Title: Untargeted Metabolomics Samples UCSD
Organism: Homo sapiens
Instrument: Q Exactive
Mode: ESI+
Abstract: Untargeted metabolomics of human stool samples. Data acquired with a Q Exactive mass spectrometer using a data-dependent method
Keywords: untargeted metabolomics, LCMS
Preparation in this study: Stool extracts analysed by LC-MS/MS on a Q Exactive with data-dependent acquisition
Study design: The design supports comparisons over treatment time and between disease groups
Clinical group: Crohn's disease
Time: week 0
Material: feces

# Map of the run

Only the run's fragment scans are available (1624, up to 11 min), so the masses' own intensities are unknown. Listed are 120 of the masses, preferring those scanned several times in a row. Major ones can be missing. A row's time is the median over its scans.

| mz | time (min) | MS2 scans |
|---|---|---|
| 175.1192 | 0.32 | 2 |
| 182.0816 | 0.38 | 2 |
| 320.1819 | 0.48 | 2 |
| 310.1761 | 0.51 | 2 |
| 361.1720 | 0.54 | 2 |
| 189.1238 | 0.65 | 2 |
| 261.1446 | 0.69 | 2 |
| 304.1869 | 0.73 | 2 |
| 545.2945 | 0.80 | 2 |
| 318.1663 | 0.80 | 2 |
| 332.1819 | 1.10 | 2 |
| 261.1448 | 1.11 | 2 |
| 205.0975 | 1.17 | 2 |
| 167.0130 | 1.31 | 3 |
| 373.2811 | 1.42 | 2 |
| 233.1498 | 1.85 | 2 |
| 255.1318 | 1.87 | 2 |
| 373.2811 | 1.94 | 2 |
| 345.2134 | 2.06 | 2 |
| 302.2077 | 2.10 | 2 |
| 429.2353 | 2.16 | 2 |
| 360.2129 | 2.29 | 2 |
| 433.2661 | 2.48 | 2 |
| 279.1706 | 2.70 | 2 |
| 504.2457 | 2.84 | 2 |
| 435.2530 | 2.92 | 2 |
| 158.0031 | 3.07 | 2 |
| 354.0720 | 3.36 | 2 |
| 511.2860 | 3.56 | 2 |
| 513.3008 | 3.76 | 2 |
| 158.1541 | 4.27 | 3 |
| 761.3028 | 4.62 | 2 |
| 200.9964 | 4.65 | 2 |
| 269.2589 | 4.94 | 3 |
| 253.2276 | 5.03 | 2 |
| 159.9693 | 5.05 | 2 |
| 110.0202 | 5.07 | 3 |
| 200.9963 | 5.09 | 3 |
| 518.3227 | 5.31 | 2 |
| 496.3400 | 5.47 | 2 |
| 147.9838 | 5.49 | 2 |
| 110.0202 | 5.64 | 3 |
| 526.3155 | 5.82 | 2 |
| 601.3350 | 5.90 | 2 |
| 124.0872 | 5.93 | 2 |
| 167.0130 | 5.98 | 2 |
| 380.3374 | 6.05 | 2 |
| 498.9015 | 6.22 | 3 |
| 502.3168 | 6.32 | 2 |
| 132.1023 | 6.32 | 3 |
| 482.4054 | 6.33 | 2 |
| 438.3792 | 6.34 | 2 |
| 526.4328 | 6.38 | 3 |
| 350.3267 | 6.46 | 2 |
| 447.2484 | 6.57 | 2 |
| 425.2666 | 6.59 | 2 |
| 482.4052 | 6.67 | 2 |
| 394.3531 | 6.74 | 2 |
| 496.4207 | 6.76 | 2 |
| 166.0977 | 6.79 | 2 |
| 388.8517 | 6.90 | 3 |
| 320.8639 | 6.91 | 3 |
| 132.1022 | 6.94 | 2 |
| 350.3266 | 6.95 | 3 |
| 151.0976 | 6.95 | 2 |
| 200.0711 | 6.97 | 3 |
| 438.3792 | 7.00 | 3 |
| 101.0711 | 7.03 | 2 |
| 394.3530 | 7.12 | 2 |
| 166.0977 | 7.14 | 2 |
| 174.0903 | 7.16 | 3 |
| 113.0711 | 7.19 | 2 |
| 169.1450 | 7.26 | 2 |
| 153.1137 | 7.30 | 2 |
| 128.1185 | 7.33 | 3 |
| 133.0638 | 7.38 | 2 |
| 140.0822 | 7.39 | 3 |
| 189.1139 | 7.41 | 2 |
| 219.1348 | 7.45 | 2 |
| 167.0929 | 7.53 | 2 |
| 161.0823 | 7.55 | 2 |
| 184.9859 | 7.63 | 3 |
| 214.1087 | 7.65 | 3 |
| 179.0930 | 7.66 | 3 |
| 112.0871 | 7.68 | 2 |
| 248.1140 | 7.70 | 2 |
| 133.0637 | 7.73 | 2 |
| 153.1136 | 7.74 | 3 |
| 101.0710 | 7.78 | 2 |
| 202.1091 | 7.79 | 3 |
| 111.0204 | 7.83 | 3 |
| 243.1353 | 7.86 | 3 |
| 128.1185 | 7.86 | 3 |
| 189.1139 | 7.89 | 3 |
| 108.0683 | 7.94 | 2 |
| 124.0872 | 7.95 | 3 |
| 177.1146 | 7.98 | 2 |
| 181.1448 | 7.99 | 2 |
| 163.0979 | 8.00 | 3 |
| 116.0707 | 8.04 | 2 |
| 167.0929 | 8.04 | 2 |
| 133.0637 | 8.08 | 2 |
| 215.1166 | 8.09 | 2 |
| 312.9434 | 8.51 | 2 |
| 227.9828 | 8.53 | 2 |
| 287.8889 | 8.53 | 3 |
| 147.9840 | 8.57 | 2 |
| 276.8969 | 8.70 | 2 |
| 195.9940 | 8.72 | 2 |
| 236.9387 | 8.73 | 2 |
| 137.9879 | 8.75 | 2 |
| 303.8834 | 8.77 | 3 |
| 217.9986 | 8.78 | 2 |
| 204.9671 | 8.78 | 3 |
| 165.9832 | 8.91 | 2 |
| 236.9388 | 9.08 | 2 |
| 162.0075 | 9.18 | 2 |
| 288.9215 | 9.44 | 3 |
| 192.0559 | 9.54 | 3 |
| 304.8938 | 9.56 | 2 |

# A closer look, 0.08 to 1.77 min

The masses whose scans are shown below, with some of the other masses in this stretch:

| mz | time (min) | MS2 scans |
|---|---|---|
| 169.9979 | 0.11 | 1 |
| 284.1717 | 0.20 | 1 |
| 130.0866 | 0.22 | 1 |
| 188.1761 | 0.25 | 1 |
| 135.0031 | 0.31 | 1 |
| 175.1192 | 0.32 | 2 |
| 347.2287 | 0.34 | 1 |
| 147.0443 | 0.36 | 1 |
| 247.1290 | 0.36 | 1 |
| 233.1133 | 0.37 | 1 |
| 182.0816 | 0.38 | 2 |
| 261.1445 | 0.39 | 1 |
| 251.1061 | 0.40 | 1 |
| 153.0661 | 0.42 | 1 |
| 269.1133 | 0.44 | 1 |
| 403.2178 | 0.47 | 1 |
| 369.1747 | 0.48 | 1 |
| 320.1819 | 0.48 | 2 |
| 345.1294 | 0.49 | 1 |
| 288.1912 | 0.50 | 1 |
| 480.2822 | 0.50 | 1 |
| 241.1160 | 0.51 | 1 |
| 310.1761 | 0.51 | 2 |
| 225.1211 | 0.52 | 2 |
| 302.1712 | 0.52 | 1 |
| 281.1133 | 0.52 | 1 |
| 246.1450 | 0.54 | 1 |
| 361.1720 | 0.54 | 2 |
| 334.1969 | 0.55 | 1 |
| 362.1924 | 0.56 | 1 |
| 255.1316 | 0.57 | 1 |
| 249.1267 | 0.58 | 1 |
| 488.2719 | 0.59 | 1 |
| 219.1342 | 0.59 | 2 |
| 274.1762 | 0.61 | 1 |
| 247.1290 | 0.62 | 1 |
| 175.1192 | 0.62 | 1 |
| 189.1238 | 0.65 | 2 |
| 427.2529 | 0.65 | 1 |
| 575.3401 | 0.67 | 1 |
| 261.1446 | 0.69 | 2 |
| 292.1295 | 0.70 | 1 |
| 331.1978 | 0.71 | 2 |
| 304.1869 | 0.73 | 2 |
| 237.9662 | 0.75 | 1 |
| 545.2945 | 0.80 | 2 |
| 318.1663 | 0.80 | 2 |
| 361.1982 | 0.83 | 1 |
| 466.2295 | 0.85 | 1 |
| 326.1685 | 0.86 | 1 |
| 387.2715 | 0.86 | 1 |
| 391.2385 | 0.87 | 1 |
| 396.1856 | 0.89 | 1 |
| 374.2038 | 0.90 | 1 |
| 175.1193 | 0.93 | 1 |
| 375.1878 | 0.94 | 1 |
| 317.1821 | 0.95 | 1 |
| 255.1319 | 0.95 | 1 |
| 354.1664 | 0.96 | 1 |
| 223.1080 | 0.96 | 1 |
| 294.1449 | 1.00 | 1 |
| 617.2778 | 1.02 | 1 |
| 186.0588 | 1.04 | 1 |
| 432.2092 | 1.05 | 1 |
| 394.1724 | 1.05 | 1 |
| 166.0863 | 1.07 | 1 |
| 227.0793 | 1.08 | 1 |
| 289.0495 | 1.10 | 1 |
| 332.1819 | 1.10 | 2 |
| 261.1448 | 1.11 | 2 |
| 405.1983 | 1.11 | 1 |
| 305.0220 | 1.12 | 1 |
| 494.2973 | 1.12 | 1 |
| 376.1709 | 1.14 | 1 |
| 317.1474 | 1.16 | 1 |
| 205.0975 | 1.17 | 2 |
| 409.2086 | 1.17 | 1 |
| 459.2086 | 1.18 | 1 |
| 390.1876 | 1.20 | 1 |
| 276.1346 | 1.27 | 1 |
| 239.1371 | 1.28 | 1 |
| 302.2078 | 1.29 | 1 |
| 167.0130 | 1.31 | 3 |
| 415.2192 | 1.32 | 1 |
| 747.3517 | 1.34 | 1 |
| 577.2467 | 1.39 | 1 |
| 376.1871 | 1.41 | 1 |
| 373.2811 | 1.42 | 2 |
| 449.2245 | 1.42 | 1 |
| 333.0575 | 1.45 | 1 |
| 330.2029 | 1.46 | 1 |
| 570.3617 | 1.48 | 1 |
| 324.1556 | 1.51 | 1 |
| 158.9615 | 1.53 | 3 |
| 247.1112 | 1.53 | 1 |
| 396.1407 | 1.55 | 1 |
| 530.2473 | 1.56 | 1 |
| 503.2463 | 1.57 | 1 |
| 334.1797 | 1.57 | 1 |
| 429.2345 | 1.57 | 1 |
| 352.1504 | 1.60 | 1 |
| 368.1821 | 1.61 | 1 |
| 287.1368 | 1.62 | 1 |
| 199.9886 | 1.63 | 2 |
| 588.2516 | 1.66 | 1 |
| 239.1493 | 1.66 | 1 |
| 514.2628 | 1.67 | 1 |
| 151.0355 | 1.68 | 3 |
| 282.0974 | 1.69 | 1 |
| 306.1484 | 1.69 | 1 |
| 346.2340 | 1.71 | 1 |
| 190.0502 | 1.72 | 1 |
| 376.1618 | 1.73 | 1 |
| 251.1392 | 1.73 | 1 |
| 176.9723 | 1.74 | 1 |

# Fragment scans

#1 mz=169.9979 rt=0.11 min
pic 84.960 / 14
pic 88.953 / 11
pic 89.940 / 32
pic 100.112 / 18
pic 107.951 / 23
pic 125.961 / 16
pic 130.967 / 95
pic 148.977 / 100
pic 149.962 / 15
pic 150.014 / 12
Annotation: Reads as inorganic or metal-containing ion. Confidence 0.80.

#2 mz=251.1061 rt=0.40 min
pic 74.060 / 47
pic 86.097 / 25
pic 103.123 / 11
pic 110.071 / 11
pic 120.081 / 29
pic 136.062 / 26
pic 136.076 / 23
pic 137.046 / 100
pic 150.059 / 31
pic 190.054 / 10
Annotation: The ion is C9H19N2O4S+. Confidence 0.99.
Peak formulas, by exact mass:
m/z 190.054 C7H12NO3S+ (loss of C2H7NO)
m/z 150.059 C5H12NO2S+
m/z 136.076 C8H10NO+
m/z 120.081 C8H10N+
m/z 103.123 C5H15N2+
m/z 86.097 C5H12N+
m/z 74.060 C3H8NO+

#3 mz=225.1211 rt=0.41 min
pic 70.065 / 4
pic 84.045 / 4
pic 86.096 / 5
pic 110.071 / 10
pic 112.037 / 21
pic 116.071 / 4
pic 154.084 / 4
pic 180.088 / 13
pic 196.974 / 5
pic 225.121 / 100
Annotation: Likely formula C9H18N2O3 ([M+Na]+, ion C9H18N2NaO3+). This scan alone may not settle the call. Confidence 0.89.
Peak formulas, by exact mass:
m/z 225.121 precursor
m/z 154.084 C6H13NNaO2+ (loss of C3H5NO)
m/z 116.071 C5H10NO2+
m/z 112.037 C3H7NNaO2+
m/z 86.096 C5H12N+
m/z 84.045 C4H6NO+
m/z 70.065 C4H8N+
Chance of each structure for C9H18N2O3 [M+Na]+:
Ala-Leu, CC(C)CC(NC(=O)C(C)N)C(=O)O 0.08
Leu-ala, CC(C)CC(N)C(=O)NC(C)C(=O)O 0.07
Ala-Ile, CCC(C)C(NC(=O)C(C)N)C(=O)O 0.04
H-ile-ala-oh, CCC(C)C(N)C(=O)NC(C)C(=O)O 0.03
something else 0.78

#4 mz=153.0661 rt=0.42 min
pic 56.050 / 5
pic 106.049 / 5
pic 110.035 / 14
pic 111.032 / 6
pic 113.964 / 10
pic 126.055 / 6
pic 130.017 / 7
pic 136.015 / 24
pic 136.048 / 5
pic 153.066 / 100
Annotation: Likely formula C7H8N2O2 ([M+H]+, ion C7H9N2O2+).

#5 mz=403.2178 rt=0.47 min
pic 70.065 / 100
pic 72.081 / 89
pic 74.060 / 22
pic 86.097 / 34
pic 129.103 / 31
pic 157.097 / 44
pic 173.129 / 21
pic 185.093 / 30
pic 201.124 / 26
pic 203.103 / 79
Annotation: Likely formula C17H30N4O7 ([M+H]+, ion C17H31N4O7+). Confidence 0.85.
Peak formulas, by exact mass:
m/z 203.103 C8H15N2O4+
m/z 201.124 C9H17N2O3+
m/z 185.093 C8H13N2O3+
m/z 173.129 C8H17N2O2+
m/z 157.097 C7H13N2O2+
m/z 129.103 C6H13N2O+
m/z 86.097 C5H12N+
m/z 74.060 C3H8NO+
m/z 72.081 C4H10N+
m/z 70.065 C4H8N+
Chance of each structure for C17H30N4O7 [M+H]+:
CC(C)C(NC(=O)C1CCCN1C(=O)C(N)CO)C(=O)NC(C(=O)O)C(C)O (in silico) 0.13
something else 0.87

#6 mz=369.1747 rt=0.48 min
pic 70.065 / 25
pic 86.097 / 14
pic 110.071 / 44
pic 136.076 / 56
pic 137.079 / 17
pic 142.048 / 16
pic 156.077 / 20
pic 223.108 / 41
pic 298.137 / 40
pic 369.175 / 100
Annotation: Small ions: 156.077 C6H10N3O2+, 136.076 C8H10NO+, 110.071 C5H8N3+, 86.097 C5H12N+, 70.065 C4H8N+. Possible markers: 136.076 (tyrosine immonium), 110.071 (histidine immonium), 86.097 (leucine or isoleucine immonium).

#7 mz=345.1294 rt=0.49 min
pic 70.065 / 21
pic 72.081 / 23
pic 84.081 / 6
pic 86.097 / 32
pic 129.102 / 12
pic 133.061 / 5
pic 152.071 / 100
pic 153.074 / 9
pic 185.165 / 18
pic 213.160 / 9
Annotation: Tentatively Acetaminophen glucuronide, CC(=O)Nc1ccc(OC2OC(C(=O)O)C(O)C(O)C2O)cc1 or a related isomer (C14H17NO8, [M+NH4]+). Confidence 0.63.
Peak formulas, by exact mass:
m/z 213.160 C11H21N2O2+
m/z 152.071 C8H10NO2+
m/z 133.061 C4H9N2O3+
m/z 129.102 C6H13N2O+
m/z 86.097 C5H12N+
m/z 84.081 C5H10N+
m/z 72.081 C4H10N+
m/z 70.065 C4H8N+

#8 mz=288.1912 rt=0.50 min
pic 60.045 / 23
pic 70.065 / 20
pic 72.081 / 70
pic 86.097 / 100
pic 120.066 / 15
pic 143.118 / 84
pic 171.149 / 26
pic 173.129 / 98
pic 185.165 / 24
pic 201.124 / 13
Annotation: Likely formula C13H25N3O4 ([M+H]+, ion C13H26N3O4+). This scan alone may not settle the call. Confidence 0.81.
Peak formulas, by exact mass:
m/z 201.124 C9H17N2O3+ (loss of C4H9NO)
m/z 185.165 C10H21N2O+
m/z 173.129 C8H17N2O2+
m/z 171.149 C9H19N2O+
m/z 143.118 C7H15N2O+
m/z 120.066 C4H10NO3+
m/z 86.097 C5H12N+
m/z 72.081 C4H10N+
m/z 70.065 C4H8N+
m/z 60.045 C2H6NO+
Chance of each structure for C13H25N3O4 [M+H]+:
Gly-Ile-Val, CCC(C)C(NC(=O)CN)C(=O)NC(C(=O)O)C(C)C 0.31
Gly-Leu-Val, CC(C)CC(NC(=O)CN)C(=O)NC(C(=O)O)C(C)C 0.06
Ala-Val-Val, CC(N)C(=O)NC(C(=O)NC(C(=O)O)C(C)C)C(C)C 0.04
something else 0.59

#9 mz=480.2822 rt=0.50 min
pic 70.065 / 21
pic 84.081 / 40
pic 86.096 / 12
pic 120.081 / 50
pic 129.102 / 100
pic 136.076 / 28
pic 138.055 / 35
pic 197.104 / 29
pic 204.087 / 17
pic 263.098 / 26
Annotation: Likely formula C23H37N5O6 ([M+H]+, ion C23H38N5O6+). Confidence 0.75.
Peak formulas, by exact mass:
m/z 204.087 C8H14NO5+
m/z 197.104 C8H13N4O2+
m/z 138.055 C7H8NO2+
m/z 136.076 C8H10NO+
m/z 129.102 C6H13N2O+
m/z 120.081 C8H10N+
m/z 86.096 C5H12N+
m/z 84.081 C5H10N+
m/z 70.065 C4H8N+

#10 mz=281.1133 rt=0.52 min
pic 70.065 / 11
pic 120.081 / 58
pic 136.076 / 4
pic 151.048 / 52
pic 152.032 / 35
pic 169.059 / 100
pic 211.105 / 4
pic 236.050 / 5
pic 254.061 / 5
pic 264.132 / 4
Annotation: The ion is C13H17N2O5+. This scan alone may not settle the call. Some main peaks are unassigned, so the spectrum may be mixed.

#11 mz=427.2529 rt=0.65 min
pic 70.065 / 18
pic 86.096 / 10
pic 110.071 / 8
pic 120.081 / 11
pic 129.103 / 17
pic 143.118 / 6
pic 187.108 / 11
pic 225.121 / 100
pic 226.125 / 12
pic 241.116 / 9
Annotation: Best ion formula, uncertain: C18H36N4NaO6+. This ion alone may not settle the call. Confidence 0.89.
Peak formulas, by exact mass:
m/z 241.116 C9H18N2NaO4+
m/z 225.121 C9H18N2NaO3+
m/z 187.108 C8H15N2O3+
m/z 143.118 C7H15N2O+
m/z 129.103 C6H13N2O+
m/z 120.081 C8H10N+
m/z 110.071 C5H8N3+
m/z 86.096 C5H12N+
m/z 70.065 C4H8N+

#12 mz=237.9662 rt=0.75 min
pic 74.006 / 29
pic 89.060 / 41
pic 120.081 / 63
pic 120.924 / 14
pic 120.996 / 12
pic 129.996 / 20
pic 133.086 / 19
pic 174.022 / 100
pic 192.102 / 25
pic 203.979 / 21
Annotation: Best ion formula, uncertain: C6H8NO3S3+. This ion alone may not settle the call. Confidence 0.76.
Peak formulas, by exact mass:
m/z 203.979 C6H6NO3S2+ (loss of H2S)
m/z 174.022 C6H8NO3S+ (loss of S2)
m/z 129.996 C4H4NO2S+
m/z 120.996 C3H5O3S+
m/z 74.006 C2H4NS+

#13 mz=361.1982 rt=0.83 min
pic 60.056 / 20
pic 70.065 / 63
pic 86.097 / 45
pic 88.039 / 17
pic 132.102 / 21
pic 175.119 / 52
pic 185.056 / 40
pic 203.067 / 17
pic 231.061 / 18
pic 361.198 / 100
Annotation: Likely formula C17H24N6O3 ([M+H]+, ion C17H25N6O3+). Confidence 0.97. Likely class: Carboxylic acids and derivatives.
Peak formulas, by exact mass:
m/z 361.198 precursor
m/z 175.119 C6H15N4O2+
m/z 132.102 C6H14NO2+
m/z 88.039 C3H6NO2+
m/z 86.097 C5H12N+
m/z 70.065 C4H8N+
Chance of each structure for C17H24N6O3 [M+H]+:
N=C(N)NCCCC(N)C(=O)NC(Cc1c[nH]c2ccccc12)C(=O)O 0.24
something else 0.76

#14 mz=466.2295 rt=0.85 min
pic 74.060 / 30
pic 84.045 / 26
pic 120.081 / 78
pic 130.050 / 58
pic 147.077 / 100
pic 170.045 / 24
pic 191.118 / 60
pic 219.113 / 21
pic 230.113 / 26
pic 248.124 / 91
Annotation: Likely formula C21H31N5O7 ([M+H]+, ion C21H32N5O7+). Confidence 0.99.
Peak formulas, by exact mass:
m/z 248.124 C9H18N3O5+
m/z 230.113 C9H16N3O4+
m/z 219.113 C12H15N2O2+
m/z 191.118 C11H15N2O+
m/z 170.045 C7H8NO4+
m/z 147.077 C5H11N2O3+
m/z 130.050 C5H8NO3+
m/z 120.081 C8H10N+
m/z 84.045 C4H6NO+
m/z 74.060 C3H8NO+
Chance of each structure for C21H31N5O7 [M+H]+:
CC(N)C(=O)NC(Cc1ccccc1)C(=O)NC(C(=O)NC(CCC(N)=O)C(=O)O)C(C)O (in silico) 0.09
CC(NC(=O)C(N)Cc1ccccc1)C(=O)NC(C(=O)NC(CCC(N)=O)C(=O)O)C(C)O (in silico) 0.05
something else 0.86

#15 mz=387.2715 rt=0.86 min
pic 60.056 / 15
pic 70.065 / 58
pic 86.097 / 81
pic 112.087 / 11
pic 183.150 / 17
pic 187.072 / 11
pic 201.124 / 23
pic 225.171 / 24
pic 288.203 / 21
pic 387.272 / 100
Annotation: Likely formula C17H34N6O4 ([M+H]+, ion C17H35N6O4+). Confidence 0.94.
Peak formulas, by exact mass:
m/z 387.272 precursor
m/z 288.203 C12H26N5O3+ (loss of C5H9NO)
m/z 225.171 C11H21N4O+
m/z 201.124 C9H17N2O3+
m/z 187.072 C7H11N2O4+
m/z 183.150 C10H19N2O+
m/z 112.087 C5H10N3+
m/z 86.097 C5H12N+
m/z 70.065 C4H8N+

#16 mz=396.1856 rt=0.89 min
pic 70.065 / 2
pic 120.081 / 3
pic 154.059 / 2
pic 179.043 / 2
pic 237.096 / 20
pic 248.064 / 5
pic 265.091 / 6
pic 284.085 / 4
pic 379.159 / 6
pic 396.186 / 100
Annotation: Likely formula C15H27N5O6 ([M+Na]+, ion C15H27N5NaO6+). Confidence 0.98.
Peak formulas, by exact mass:
m/z 396.186 precursor
m/z 379.159 C15H24N4NaO6+ (loss of NH3)
m/z 284.085 C9H15N3NaO6+
m/z 265.091 C9H14N4NaO4+
m/z 248.064 C9H11N3NaO4+
m/z 237.096 C8H14N4NaO3+
m/z 179.043 C6H8N2NaO3+
m/z 154.059 C4H9N3NaO2+
m/z 120.081 C8H10N+
m/z 70.065 C4H8N+

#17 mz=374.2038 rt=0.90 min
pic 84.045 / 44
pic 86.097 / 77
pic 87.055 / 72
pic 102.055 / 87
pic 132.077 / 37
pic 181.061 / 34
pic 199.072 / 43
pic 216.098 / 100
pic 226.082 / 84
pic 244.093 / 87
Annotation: Comes out with scan 16, and the two masses fit one molecule, C15H27N5O6, as [M+Na]+ there and [M+H]+ here. So this ion is probably C15H28N5O6+.
Peak formulas, by exact mass:
m/z 244.093 C9H14N3O5+
m/z 226.082 C9H12N3O4+
m/z 216.098 C8H14N3O4+
m/z 199.072 C8H11N2O4+
m/z 181.061 C8H9N2O3+
m/z 132.077 C4H10N3O2+
m/z 102.055 C4H8NO2+
m/z 87.055 C3H7N2O+
m/z 86.097 C5H12N+
m/z 84.045 C4H6NO+

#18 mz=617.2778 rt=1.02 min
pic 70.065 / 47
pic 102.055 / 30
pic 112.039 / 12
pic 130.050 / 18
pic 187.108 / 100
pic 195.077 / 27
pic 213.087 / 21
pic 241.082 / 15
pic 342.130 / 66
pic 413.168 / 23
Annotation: Likely formula C25H40N6O12 ([M+H]+, ion C25H41N6O12+). Confidence 0.93. Likely class: Polypeptides.
Peak formulas, by exact mass:
m/z 413.168 C17H25N4O8+
m/z 342.130 C14H20N3O7+
m/z 241.082 C10H13N2O5+
m/z 213.087 C9H13N2O4+
m/z 195.077 C9H11N2O3+
m/z 187.108 C8H15N2O3+
m/z 130.050 C5H8NO3+
m/z 112.039 C5H6NO2+
m/z 102.055 C4H8NO2+
m/z 70.065 C4H8N+
Chance of each structure for C25H40N6O12 [M+H]+:
CC(=O)NC(CO)C(=O)NC(CCC(=O)O)C(=O)NC(C(=O)NC(C)C(=O)N1CCCC1C(=O)NC(C)C(=O)O)C(C)O (in silico) 0.12
something else 0.88

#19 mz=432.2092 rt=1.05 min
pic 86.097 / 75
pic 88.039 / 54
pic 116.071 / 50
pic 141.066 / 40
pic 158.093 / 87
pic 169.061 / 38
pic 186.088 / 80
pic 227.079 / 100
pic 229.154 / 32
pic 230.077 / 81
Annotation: Best ion formula, uncertain: C17H30N5O8+. Confidence 0.60.
Peak formulas, by exact mass:
m/z 230.077 C8H12N3O5+
m/z 229.154 C11H21N2O3+
m/z 227.079 C10H13NO5+•
m/z 186.088 C7H12N3O3+
m/z 169.061 C7H9N2O3+
m/z 158.093 C6H12N3O2+
m/z 141.066 C6H9N2O2+
m/z 116.071 C5H10NO2+
m/z 88.039 C3H6NO2+
m/z 86.097 C5H12N+

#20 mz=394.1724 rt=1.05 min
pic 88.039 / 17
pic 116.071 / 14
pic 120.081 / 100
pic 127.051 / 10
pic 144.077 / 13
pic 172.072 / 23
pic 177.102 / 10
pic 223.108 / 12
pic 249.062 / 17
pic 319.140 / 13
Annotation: Likely formula C17H23N5O6 ([M+H]+, ion C17H24N5O6+). Confidence 1.00.
Peak formulas, by exact mass:
m/z 319.140 C15H19N4O4+ (loss of C2H5NO2)
m/z 249.062 C10H9N4O4+
m/z 223.108 C11H15N2O3+
m/z 177.102 C10H13N2O+
m/z 172.072 C6H10N3O3+
m/z 144.077 C5H10N3O2+
m/z 127.051 C5H7N2O2+
m/z 120.081 C8H10N+
m/z 116.071 C5H10NO2+
m/z 88.039 C3H6NO2+
Chance of each structure for C17H23N5O6 [M+H]+:
NC(=O)CC(N)C(=O)NCC(=O)NC(Cc1ccccc1)C(=O)NCC(=O)O (in silico) 0.14
NCC(=O)NC(CC(N)=O)C(=O)NC(Cc1ccccc1)C(=O)NCC(=O)O (in silico) 0.06
something else 0.80

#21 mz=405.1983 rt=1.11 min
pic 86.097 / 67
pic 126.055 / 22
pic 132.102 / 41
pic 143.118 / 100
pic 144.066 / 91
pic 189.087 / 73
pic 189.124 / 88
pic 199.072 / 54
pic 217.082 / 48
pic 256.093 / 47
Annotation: Likely formula C16H28N4O8 ([M+H]+, ion C16H29N4O8+). Confidence 0.99.
Peak formulas, by exact mass:
m/z 256.093 C10H14N3O5+
m/z 217.082 C8H13N2O5+
m/z 199.072 C8H11N2O4+
m/z 189.124 C8H17N2O3+
m/z 189.087 C7H13N2O4+
m/z 144.066 C6H10NO3+
m/z 143.118 C7H15N2O+
m/z 132.102 C6H14NO2+
m/z 126.055 C6H8NO2+
m/z 86.097 C5H12N+

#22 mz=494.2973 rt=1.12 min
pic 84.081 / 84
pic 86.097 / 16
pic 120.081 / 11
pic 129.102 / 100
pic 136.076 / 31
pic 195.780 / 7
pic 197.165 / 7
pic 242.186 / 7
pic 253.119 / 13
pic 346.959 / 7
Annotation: Likely formula C24H39N5O6 ([M+H]+, ion C24H40N5O6+). Confidence 0.97.
Peak formulas, by exact mass:
m/z 253.119 C12H17N2O4+
m/z 242.186 C12H24N3O2+
m/z 197.165 C11H21N2O+
m/z 136.076 C8H10NO+
m/z 129.102 C6H13N2O+
m/z 120.081 C8H10N+
m/z 86.097 C5H12N+
m/z 84.081 C5H10N+

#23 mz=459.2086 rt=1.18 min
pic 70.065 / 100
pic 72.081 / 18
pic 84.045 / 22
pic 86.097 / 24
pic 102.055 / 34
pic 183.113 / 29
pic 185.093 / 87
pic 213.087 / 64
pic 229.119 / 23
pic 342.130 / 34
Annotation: Likely formula C19H30N4O9 ([M+H]+, ion C19H31N4O9+). Confidence 0.98. Likely class: Polypeptides.
Peak formulas, by exact mass:
m/z 342.130 C14H20N3O7+
m/z 229.119 C10H17N2O4+
m/z 213.087 C9H13N2O4+
m/z 185.093 C8H13N2O3+
m/z 183.113 C9H15N2O2+
m/z 102.055 C4H8NO2+
m/z 86.097 C5H12N+
m/z 84.045 C4H6NO+
m/z 72.081 C4H10N+
m/z 70.065 C4H8N+
Chance of each structure for C19H30N4O9 [M+H]+:
CC(C)C(NC(=O)C(CCC(=O)O)NC(=O)C1CCCN1C(=O)C(N)CC(=O)O)C(=O)O (in silico) 0.15
something else 0.85

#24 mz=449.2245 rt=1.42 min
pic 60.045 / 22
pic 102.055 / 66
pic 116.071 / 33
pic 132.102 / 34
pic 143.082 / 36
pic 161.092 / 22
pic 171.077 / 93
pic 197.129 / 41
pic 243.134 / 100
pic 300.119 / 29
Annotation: Likely formula C18H32N4O9 ([M+H]+, ion C18H33N4O9+). Confidence 0.85.
Peak formulas, by exact mass:
m/z 300.119 C12H18N3O6+
m/z 243.134 C11H19N2O4+
m/z 197.129 C10H17N2O2+
m/z 171.077 C7H11N2O3+
m/z 161.092 C6H13N2O3+
m/z 143.082 C6H11N2O2+
m/z 132.102 C6H14NO2+
m/z 116.071 C5H10NO2+
m/z 102.055 C4H8NO2+
m/z 60.045 C2H6NO+
Chance of each structure for C18H32N4O9 [M+H]+:
CC(C)CC(NC(=O)C(CCC(=O)O)NC(=O)C(NC(=O)C(N)CO)C(C)O)C(=O)O (in silico) 0.11
CCC(C)C(NC(=O)C(CCC(=O)O)NC(=O)C(NC(=O)C(N)CO)C(C)O)C(=O)O (in silico) 0.05
something else 0.84

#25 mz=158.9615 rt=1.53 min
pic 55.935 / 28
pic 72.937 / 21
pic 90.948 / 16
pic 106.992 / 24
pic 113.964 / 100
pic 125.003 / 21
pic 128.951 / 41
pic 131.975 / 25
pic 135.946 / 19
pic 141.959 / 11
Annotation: Reads as salt cluster ion. Confidence 0.80.

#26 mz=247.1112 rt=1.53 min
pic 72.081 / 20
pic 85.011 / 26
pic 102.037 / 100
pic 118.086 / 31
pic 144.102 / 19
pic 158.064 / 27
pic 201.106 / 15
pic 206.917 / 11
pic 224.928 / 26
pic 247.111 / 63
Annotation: Likely formula C10H18N2O3S ([M+H]+, ion C10H19N2O3S+). Confidence 0.99.
Peak formulas, by exact mass:
m/z 247.111 precursor
m/z 201.106 C9H17N2OS+ (loss of CH2O2)
m/z 158.064 C7H12NOS+ (loss of C3H7NO2)
m/z 144.102 C7H14NO2+
m/z 118.086 C5H12NO2+
m/z 102.037 C4H8NS+
m/z 85.011 C4H5S+
m/z 72.081 C4H10N+
Chance of each structure for C10H18N2O3S [M+H]+:
CC1NC(C(=O)NC(C(=O)O)C(C)C)CS1 (in silico) 0.04
C=CSCC(N)C(=O)NC(C(=O)O)C(C)C (in silico) 0.04
CC(C)C(NC(=O)C1CC(S)CN1)C(=O)O 0.03
something else 0.89

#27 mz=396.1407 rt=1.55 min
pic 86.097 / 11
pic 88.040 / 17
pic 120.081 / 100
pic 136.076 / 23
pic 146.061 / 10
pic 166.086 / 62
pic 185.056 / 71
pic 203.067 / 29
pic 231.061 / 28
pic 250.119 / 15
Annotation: Tentatively Asp-Asp-Phe, NC(CC(=O)O)C(=O)NC(CC(=O)O)C(=O)NC(Cc1ccccc1)C(=O)O or a related isomer (C17H21N3O8, [M+H]+). Confidence 0.64.
Peak formulas, by exact mass:
m/z 250.119 C12H16N3O3+
m/z 231.061 C8H11N2O6+
m/z 203.067 C7H11N2O5+
m/z 185.056 C7H9N2O4+
m/z 166.086 C9H12NO2+
m/z 146.061 C9H8NO+
m/z 136.076 C8H10NO+
m/z 120.081 C8H10N+
m/z 88.040 C3H6NO2+
m/z 86.097 C5H12N+

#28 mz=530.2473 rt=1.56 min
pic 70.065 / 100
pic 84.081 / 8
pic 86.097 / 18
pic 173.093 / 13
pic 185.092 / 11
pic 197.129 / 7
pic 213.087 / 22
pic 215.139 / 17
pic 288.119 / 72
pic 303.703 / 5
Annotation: Likely formula C22H35N5O10 ([M+H]+, ion C22H36N5O10+). Confidence 0.96.
Peak formulas, by exact mass:
m/z 288.119 C11H18N3O6+
m/z 215.139 C10H19N2O3+
m/z 213.087 C9H13N2O4+
m/z 197.129 C10H17N2O2+
m/z 185.092 C8H13N2O3+
m/z 173.093 C7H13N2O3+
m/z 86.097 C5H12N+
m/z 84.081 C5H10N+
m/z 70.065 C4H8N+

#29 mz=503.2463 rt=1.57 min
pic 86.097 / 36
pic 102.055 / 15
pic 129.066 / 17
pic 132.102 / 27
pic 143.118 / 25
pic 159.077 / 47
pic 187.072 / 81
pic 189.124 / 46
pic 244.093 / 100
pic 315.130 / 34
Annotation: Likely formula C20H34N6O9 ([M+H]+, ion C20H35N6O9+). Confidence 0.75.
Peak formulas, by exact mass:
m/z 315.130 C12H19N4O6+
m/z 244.093 C9H14N3O5+
m/z 189.124 C8H17N2O3+
m/z 187.072 C7H11N2O4+
m/z 159.077 C6H11N2O3+
m/z 143.118 C7H15N2O+
m/z 132.102 C6H14NO2+
m/z 129.066 C5H9N2O2+
m/z 102.055 C4H8NO2+
m/z 86.097 C5H12N+

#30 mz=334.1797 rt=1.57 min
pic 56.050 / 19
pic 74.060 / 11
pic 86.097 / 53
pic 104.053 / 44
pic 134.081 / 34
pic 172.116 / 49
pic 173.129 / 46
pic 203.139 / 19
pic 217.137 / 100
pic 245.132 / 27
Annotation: Tentatively Met-Leu-Ala, CSCCC(N)C(=O)NC(CC(C)C)C(=O)NC(C)C(=O)O or a related isomer (C14H27N3O4S, [M+H]+). Confidence 0.51.
Peak formulas, by exact mass:
m/z 245.132 C11H21N2O2S+ (loss of C3H7NO2)
m/z 217.137 C10H21N2OS+
m/z 203.139 C9H19N2O3+
m/z 173.129 C8H17N2O2+
m/z 172.116 C9H18NS+
m/z 134.081 C5H12NO3+
m/z 104.053 C4H10NS+
m/z 86.097 C5H12N+
m/z 74.060 C3H8NO+
m/z 56.050 C3H6N+
Chance of each structure for C14H27N3O4S [M+H]+:
Met-Leu-Ala, CSCCC(N)C(=O)NC(CC(C)C)C(=O)NC(C)C(=O)O 0.13
Met-Ile-Ala, CCC(C)C(NC(=O)C(N)CCSC)C(=O)NC(C)C(=O)O 0.09
something else 0.78

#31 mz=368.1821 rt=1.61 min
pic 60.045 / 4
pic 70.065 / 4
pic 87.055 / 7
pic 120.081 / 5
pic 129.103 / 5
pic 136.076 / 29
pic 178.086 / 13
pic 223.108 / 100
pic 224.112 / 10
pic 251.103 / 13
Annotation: Likely Ser-Tyr-Val, CC(C)C(NC(=O)C(Cc1ccc(O)cc1)NC(=O)C(N)CO)C(=O)O or a close isomer (C17H25N3O6, [M+H]+). Confidence 0.73.
Peak formulas, by exact mass:
m/z 251.103 C12H15N2O4+
m/z 223.108 C11H15N2O3+
m/z 178.086 C10H12NO2+
m/z 136.076 C8H10NO+
m/z 129.103 C6H13N2O+
m/z 120.081 C8H10N+
m/z 87.055 C3H7N2O+

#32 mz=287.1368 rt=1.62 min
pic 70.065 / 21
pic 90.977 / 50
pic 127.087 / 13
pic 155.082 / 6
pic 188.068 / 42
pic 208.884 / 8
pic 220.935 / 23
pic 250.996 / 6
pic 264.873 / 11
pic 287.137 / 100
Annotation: Likely formula C14H20N2O3 ([M+Na]+, ion C14H20N2NaO3+).

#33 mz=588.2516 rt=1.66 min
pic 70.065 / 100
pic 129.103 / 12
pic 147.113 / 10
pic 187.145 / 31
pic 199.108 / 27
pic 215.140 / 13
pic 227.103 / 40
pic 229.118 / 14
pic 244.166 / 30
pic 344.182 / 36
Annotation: Likely formula C24H37N5O12 ([M+H]+, ion C24H38N5O12+). Confidence 0.94.
Peak formulas, by exact mass:
m/z 344.182 C15H26N3O6+
m/z 244.166 C11H22N3O3+
m/z 229.118 C10H17N2O4+
m/z 227.103 C10H15N2O4+
m/z 215.140 C10H19N2O3+
m/z 199.108 C9H15N2O3+
m/z 187.145 C9H19N2O2+
m/z 147.113 C6H15N2O2+
m/z 129.103 C6H13N2O+
m/z 70.065 C4H8N+
Chance of each structure for C24H37N5O12 [M+H]+:
CC(C)C(NC(=O)C(CCC(=O)O)NC(=O)C1CCCN1C(=O)C(CC(=O)O)NC(=O)C(N)CCC(=O)O)C(=O)O (in silico) 0.17
something else 0.83

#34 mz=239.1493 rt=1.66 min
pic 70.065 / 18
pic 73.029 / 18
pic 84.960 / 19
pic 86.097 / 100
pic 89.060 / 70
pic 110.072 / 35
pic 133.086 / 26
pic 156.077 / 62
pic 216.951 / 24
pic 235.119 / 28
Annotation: Small ions: 156.077 C6H10N3O2+, 133.086 C6H13O3+, 110.072 C5H8N3+, 89.060 C4H9O2+, 86.097 C5H12N+, 70.065 C4H8N+. Possible markers: 133.086 (polyethylene glycol unit), 110.072 (histidine immonium), 89.060 (polyethylene glycol unit).

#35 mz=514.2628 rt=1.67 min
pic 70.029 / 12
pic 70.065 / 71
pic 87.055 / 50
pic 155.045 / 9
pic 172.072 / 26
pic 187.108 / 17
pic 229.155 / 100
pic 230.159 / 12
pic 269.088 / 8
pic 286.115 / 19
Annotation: Likely formula C21H35N7O8 ([M+H]+, ion C21H36N7O8+). Confidence 0.94.
Peak formulas, by exact mass:
m/z 286.115 C10H16N5O5+
m/z 269.088 C10H13N4O5+
m/z 229.155 C11H21N2O3+
m/z 187.108 C8H15N2O3+
m/z 172.072 C6H10N3O3+
m/z 155.045 C6H7N2O3+
m/z 87.055 C3H7N2O+
m/z 70.065 C4H8N+
m/z 70.029 C3H4NO+

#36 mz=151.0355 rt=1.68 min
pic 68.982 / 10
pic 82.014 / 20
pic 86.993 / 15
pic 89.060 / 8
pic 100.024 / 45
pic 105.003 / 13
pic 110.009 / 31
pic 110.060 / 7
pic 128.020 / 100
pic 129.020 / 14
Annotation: Reads as magnesium adduct ion (MgC5H7N2O2+). Confidence 0.79.

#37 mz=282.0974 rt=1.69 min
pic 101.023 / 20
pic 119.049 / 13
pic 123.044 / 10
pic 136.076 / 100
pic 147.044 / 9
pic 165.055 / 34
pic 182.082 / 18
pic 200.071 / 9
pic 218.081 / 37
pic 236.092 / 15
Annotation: Likely O=C(O)CCC(=O)NC(Cc1ccc(O)cc1)C(=O)O (C13H15NO6, [M+H]+). Confidence 0.74.
Peak formulas, by exact mass:
m/z 236.092 C12H14NO4+ (loss of CH2O2)
m/z 218.081 C12H12NO3+ (loss of CH2O2 + H2O)
m/z 200.071 C12H10NO2+
m/z 182.082 C9H12NO3+ from *NC(Cc1ccc(O)cc1)C(=O)O
m/z 165.055 C9H9O3+ from *C(Cc1ccc(O)cc1)C(=O)O
m/z 147.044 C9H7O2+
m/z 136.076 C8H10NO+ tyrosine immonium
m/z 123.044 C7H7O2+
m/z 119.049 C8H7O+
m/z 101.023 C4H5O3+ from *C(=O)CCC(=O)O
Chance of each structure for C13H15NO6 [M+H]+:
O=C(O)CCC(=O)NC(Cc1ccc(O)cc1)C(=O)O 0.74
something else 0.26

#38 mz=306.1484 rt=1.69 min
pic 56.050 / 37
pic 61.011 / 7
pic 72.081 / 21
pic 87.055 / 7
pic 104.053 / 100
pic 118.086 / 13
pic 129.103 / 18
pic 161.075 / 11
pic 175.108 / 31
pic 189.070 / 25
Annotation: Likely Met-Gly-Val, CSCCC(N)C(=O)NCC(=O)NC(C(=O)O)C(C)C or a close isomer (C12H23N3O4S, [M+H]+). Confidence 0.73.
Peak formulas, by exact mass:
m/z 189.070 C7H13N2O2S+
m/z 175.108 C7H15N2O3+
m/z 161.075 C6H13N2OS+
m/z 129.103 C6H13N2O+
m/z 118.086 C5H12NO2+
m/z 104.053 C4H10NS+
m/z 87.055 C3H7N2O+
m/z 72.081 C4H10N+
m/z 61.011 C2H5S+
m/z 56.050 C3H6N+

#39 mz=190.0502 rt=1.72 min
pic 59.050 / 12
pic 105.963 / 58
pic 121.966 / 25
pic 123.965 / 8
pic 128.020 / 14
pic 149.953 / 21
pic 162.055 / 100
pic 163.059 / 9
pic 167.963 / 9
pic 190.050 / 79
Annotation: The ion is C10H8NO3+. This scan alone may not settle the call.

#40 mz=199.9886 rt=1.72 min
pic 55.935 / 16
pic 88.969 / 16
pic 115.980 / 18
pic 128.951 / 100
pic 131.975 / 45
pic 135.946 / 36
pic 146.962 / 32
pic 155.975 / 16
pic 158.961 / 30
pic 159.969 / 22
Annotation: Reads as inorganic or metal-containing ion. Confidence 0.80.

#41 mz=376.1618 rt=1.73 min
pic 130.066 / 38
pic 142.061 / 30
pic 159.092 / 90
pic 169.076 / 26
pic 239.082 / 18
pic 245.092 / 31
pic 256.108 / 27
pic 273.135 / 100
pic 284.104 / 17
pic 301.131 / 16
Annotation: Likely NC(=O)CC(N)C(=O)NC(Cc1c[nH]c2ccccc12)C(=O)NCC(=O)O or a close isomer (C17H21N5O5, [M+H]+). Confidence 0.73. Likely class: Polypeptides.
Peak formulas, by exact mass:
m/z 284.104 C15H14N3O3+ (loss of C2H8N2O2)
m/z 273.135 C14H17N4O2+
m/z 256.108 C14H14N3O2+
m/z 245.092 C13H13N2O3+
m/z 239.082 C14H11N2O2+
m/z 169.076 C11H9N2+
m/z 159.092 C10H11N2+
m/z 142.061 C5H8N3O2+
m/z 130.066 C9H8N+

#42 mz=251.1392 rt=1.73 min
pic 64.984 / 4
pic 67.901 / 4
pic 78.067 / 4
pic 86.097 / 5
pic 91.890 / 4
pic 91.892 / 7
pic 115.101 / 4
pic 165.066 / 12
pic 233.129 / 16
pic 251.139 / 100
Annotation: Best ion formula, uncertain: C13H19N2O3+. Confidence 0.90.
Peak formulas, by exact mass:
m/z 251.139 precursor
m/z 233.129 C13H17N2O2+ (loss of H2O)
m/z 165.066 C8H9N2O2+ (loss of C5H10O)
m/z 86.097 C5H12N+
Chance of each structure for C13H18N2O3 [M+H]+:
Cladosin C (major tautomer), CC(C)=C1NC(=O)C(C(=N)C=CCC(C)O)=C1O 0.11
something else 0.89

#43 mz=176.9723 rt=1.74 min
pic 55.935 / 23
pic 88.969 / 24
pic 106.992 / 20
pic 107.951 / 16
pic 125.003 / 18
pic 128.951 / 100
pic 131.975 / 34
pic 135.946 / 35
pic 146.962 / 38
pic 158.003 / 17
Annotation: Reads as inorganic or metal-containing ion. Confidence 0.80.

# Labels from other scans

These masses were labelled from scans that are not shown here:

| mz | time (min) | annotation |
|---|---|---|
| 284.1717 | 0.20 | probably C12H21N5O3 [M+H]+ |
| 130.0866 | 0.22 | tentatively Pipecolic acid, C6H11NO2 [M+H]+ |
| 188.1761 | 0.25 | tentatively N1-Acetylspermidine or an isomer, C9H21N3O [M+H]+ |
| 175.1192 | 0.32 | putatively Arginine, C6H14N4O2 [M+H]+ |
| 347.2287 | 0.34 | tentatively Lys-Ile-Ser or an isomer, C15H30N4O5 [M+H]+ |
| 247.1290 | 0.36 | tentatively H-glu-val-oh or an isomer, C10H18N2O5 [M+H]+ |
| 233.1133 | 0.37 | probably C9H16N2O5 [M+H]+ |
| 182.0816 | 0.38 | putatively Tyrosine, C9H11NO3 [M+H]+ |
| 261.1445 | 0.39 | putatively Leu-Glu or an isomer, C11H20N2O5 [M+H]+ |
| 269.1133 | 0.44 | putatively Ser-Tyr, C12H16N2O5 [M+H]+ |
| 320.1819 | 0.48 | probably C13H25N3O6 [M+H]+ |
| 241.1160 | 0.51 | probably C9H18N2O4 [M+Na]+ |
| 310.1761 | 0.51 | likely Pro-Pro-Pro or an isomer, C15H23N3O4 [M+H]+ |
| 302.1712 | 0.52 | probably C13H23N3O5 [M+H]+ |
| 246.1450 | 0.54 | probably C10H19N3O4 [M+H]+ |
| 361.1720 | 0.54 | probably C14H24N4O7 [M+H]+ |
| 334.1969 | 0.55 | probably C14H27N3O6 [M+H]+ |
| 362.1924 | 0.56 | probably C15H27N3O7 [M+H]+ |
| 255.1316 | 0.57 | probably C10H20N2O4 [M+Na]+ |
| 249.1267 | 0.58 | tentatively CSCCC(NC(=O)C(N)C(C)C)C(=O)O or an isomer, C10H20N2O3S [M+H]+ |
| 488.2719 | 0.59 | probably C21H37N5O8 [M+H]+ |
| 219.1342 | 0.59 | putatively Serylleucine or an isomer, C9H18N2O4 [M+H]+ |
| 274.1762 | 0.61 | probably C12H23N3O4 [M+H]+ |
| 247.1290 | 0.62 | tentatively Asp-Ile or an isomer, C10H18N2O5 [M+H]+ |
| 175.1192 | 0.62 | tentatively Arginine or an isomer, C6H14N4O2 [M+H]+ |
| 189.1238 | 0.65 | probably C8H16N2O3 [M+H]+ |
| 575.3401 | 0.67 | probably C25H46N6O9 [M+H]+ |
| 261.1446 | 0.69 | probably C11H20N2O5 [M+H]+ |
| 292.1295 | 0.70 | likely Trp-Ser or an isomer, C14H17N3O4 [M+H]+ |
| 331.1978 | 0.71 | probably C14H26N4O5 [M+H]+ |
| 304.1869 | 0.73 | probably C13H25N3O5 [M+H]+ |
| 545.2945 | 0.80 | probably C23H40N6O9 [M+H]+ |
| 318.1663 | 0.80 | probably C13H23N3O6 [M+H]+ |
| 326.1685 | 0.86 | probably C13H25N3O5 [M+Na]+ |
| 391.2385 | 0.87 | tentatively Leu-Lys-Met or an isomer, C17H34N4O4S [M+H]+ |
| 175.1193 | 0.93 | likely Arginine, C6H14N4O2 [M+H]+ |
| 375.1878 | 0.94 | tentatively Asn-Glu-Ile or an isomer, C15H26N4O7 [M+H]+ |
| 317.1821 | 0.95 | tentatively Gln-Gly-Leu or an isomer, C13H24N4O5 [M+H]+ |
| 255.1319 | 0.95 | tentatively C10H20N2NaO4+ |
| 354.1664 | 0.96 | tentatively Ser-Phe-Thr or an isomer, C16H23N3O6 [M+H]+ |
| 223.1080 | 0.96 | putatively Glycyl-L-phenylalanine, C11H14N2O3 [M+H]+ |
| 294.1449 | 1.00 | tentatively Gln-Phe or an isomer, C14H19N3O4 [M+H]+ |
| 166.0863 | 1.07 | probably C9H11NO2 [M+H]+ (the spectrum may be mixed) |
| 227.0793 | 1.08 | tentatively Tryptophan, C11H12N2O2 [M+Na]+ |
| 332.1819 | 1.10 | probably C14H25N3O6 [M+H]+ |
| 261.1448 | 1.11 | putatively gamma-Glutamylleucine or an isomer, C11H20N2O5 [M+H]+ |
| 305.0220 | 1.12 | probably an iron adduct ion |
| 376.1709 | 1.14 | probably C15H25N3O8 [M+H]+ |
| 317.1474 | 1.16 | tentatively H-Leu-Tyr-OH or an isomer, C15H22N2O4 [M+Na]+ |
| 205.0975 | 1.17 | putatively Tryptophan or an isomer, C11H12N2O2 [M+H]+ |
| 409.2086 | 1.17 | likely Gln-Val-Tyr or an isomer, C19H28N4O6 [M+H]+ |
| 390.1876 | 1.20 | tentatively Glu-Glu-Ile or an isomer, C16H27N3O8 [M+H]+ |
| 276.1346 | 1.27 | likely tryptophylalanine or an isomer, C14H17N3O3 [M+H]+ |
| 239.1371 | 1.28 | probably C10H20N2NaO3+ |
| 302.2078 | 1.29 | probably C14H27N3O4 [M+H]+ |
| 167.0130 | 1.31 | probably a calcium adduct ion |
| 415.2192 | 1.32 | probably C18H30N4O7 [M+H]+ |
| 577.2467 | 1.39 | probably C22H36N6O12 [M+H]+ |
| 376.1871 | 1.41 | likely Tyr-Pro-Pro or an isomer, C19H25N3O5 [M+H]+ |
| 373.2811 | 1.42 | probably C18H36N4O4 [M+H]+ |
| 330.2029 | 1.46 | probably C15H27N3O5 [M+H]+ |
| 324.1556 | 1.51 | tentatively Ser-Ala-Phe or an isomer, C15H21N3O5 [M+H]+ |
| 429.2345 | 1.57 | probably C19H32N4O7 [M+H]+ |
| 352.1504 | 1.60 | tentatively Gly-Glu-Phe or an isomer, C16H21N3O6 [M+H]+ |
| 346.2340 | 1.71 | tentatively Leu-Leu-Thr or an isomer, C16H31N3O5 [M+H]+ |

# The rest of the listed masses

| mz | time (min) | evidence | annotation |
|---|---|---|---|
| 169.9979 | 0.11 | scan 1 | probably an inorganic or metal-containing ion |
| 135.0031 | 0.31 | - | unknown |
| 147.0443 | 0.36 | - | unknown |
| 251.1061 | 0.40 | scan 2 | C9H19N2O4S+ |
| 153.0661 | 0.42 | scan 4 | probably C7H8N2O2 [M+H]+ |
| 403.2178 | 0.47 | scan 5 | probably C17H30N4O7 [M+H]+ |
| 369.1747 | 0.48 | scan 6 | unknown |
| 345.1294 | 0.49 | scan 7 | tentatively Acetaminophen glucuronide or an isomer, C14H17NO8 [M+NH4]+ |
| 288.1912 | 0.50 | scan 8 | probably C13H25N3O4 [M+H]+ |
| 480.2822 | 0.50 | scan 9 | probably C23H37N5O6 [M+H]+ |
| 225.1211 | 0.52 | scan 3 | probably C9H18N2O3 [M+Na]+ |
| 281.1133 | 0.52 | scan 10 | probably C13H17N2O5+ (the spectrum may be mixed) |
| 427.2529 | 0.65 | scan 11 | tentatively C18H36N4NaO6+ |
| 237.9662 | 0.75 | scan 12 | tentatively C6H8NO3S3+ |
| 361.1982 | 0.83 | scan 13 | probably C17H24N6O3 [M+H]+ |
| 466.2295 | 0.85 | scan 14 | probably C21H31N5O7 [M+H]+ |
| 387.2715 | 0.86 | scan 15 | probably C17H34N6O4 [M+H]+ |
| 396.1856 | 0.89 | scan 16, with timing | probably [M+Na]+ of the molecule that gives 374.2038 (C15H27N5O6) |
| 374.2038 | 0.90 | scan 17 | probably C15H27N5O6 [M+H]+ |
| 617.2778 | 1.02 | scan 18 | probably C25H40N6O12 [M+H]+ |
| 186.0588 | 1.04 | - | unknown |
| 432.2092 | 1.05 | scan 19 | tentatively C17H30N5O8+ |
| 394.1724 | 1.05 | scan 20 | probably C17H23N5O6 [M+H]+ |
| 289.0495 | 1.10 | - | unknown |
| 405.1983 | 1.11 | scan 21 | probably C16H28N4O8 [M+H]+ |
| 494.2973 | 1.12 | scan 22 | probably C24H39N5O6 [M+H]+ |
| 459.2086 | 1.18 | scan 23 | probably C19H30N4O9 [M+H]+ |
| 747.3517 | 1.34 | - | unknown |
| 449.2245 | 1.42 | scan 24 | probably C18H32N4O9 [M+H]+ |
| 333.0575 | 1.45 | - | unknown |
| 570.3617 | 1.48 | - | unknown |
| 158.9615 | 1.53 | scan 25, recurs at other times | probably a salt cluster ion (perhaps background, or a peak's tail) |
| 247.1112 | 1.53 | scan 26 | probably C10H18N2O3S [M+H]+ |
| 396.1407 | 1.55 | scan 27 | tentatively Asp-Asp-Phe or an isomer, C17H21N3O8 [M+H]+ |
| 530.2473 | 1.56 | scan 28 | probably C22H35N5O10 [M+H]+ |
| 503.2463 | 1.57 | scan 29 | probably C20H34N6O9 [M+H]+ |
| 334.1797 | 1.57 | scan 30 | tentatively Met-Leu-Ala or an isomer, C14H27N3O4S [M+H]+ |
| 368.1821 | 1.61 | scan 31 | likely Ser-Tyr-Val or an isomer, C17H25N3O6 [M+H]+ |
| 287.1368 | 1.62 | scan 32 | probably C14H20N2O3 [M+Na]+ |
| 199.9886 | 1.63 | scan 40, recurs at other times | probably an inorganic or metal-containing ion (perhaps background, or a peak's tail) |
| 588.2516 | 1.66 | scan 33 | probably C24H37N5O12 [M+H]+ |
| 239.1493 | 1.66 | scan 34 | unknown |
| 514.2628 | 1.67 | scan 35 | probably C21H35N7O8 [M+H]+ |
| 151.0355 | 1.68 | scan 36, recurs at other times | probably a magnesium adduct ion (perhaps background, or a peak's tail) |
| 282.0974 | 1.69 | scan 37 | likely O=C(O)CCC(=O)NC(Cc1ccc(O)cc1)C(=O)O, C13H15NO6 [M+H]+ |
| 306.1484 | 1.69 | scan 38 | likely Met-Gly-Val or an isomer, C12H23N3O4S [M+H]+ |
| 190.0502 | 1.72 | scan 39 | probably C10H8NO3+ |
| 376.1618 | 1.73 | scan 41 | likely NC(=O)CC(N)C(=O)NC(Cc1c[nH]c2ccccc12)C(=O)NCC(=O)O or an isomer, C17H21N5O5 [M+H]+ |
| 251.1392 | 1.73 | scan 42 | tentatively C13H19N2O3+ |
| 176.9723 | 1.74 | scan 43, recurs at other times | probably an inorganic or metal-containing ion (perhaps background, or a peak's tail) |

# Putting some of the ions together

- At 0.90 min, 2 masses probably come from one molecule, C15H27N5O6: 374.2038 [M+H]+ and 396.1856 [M+Na]+.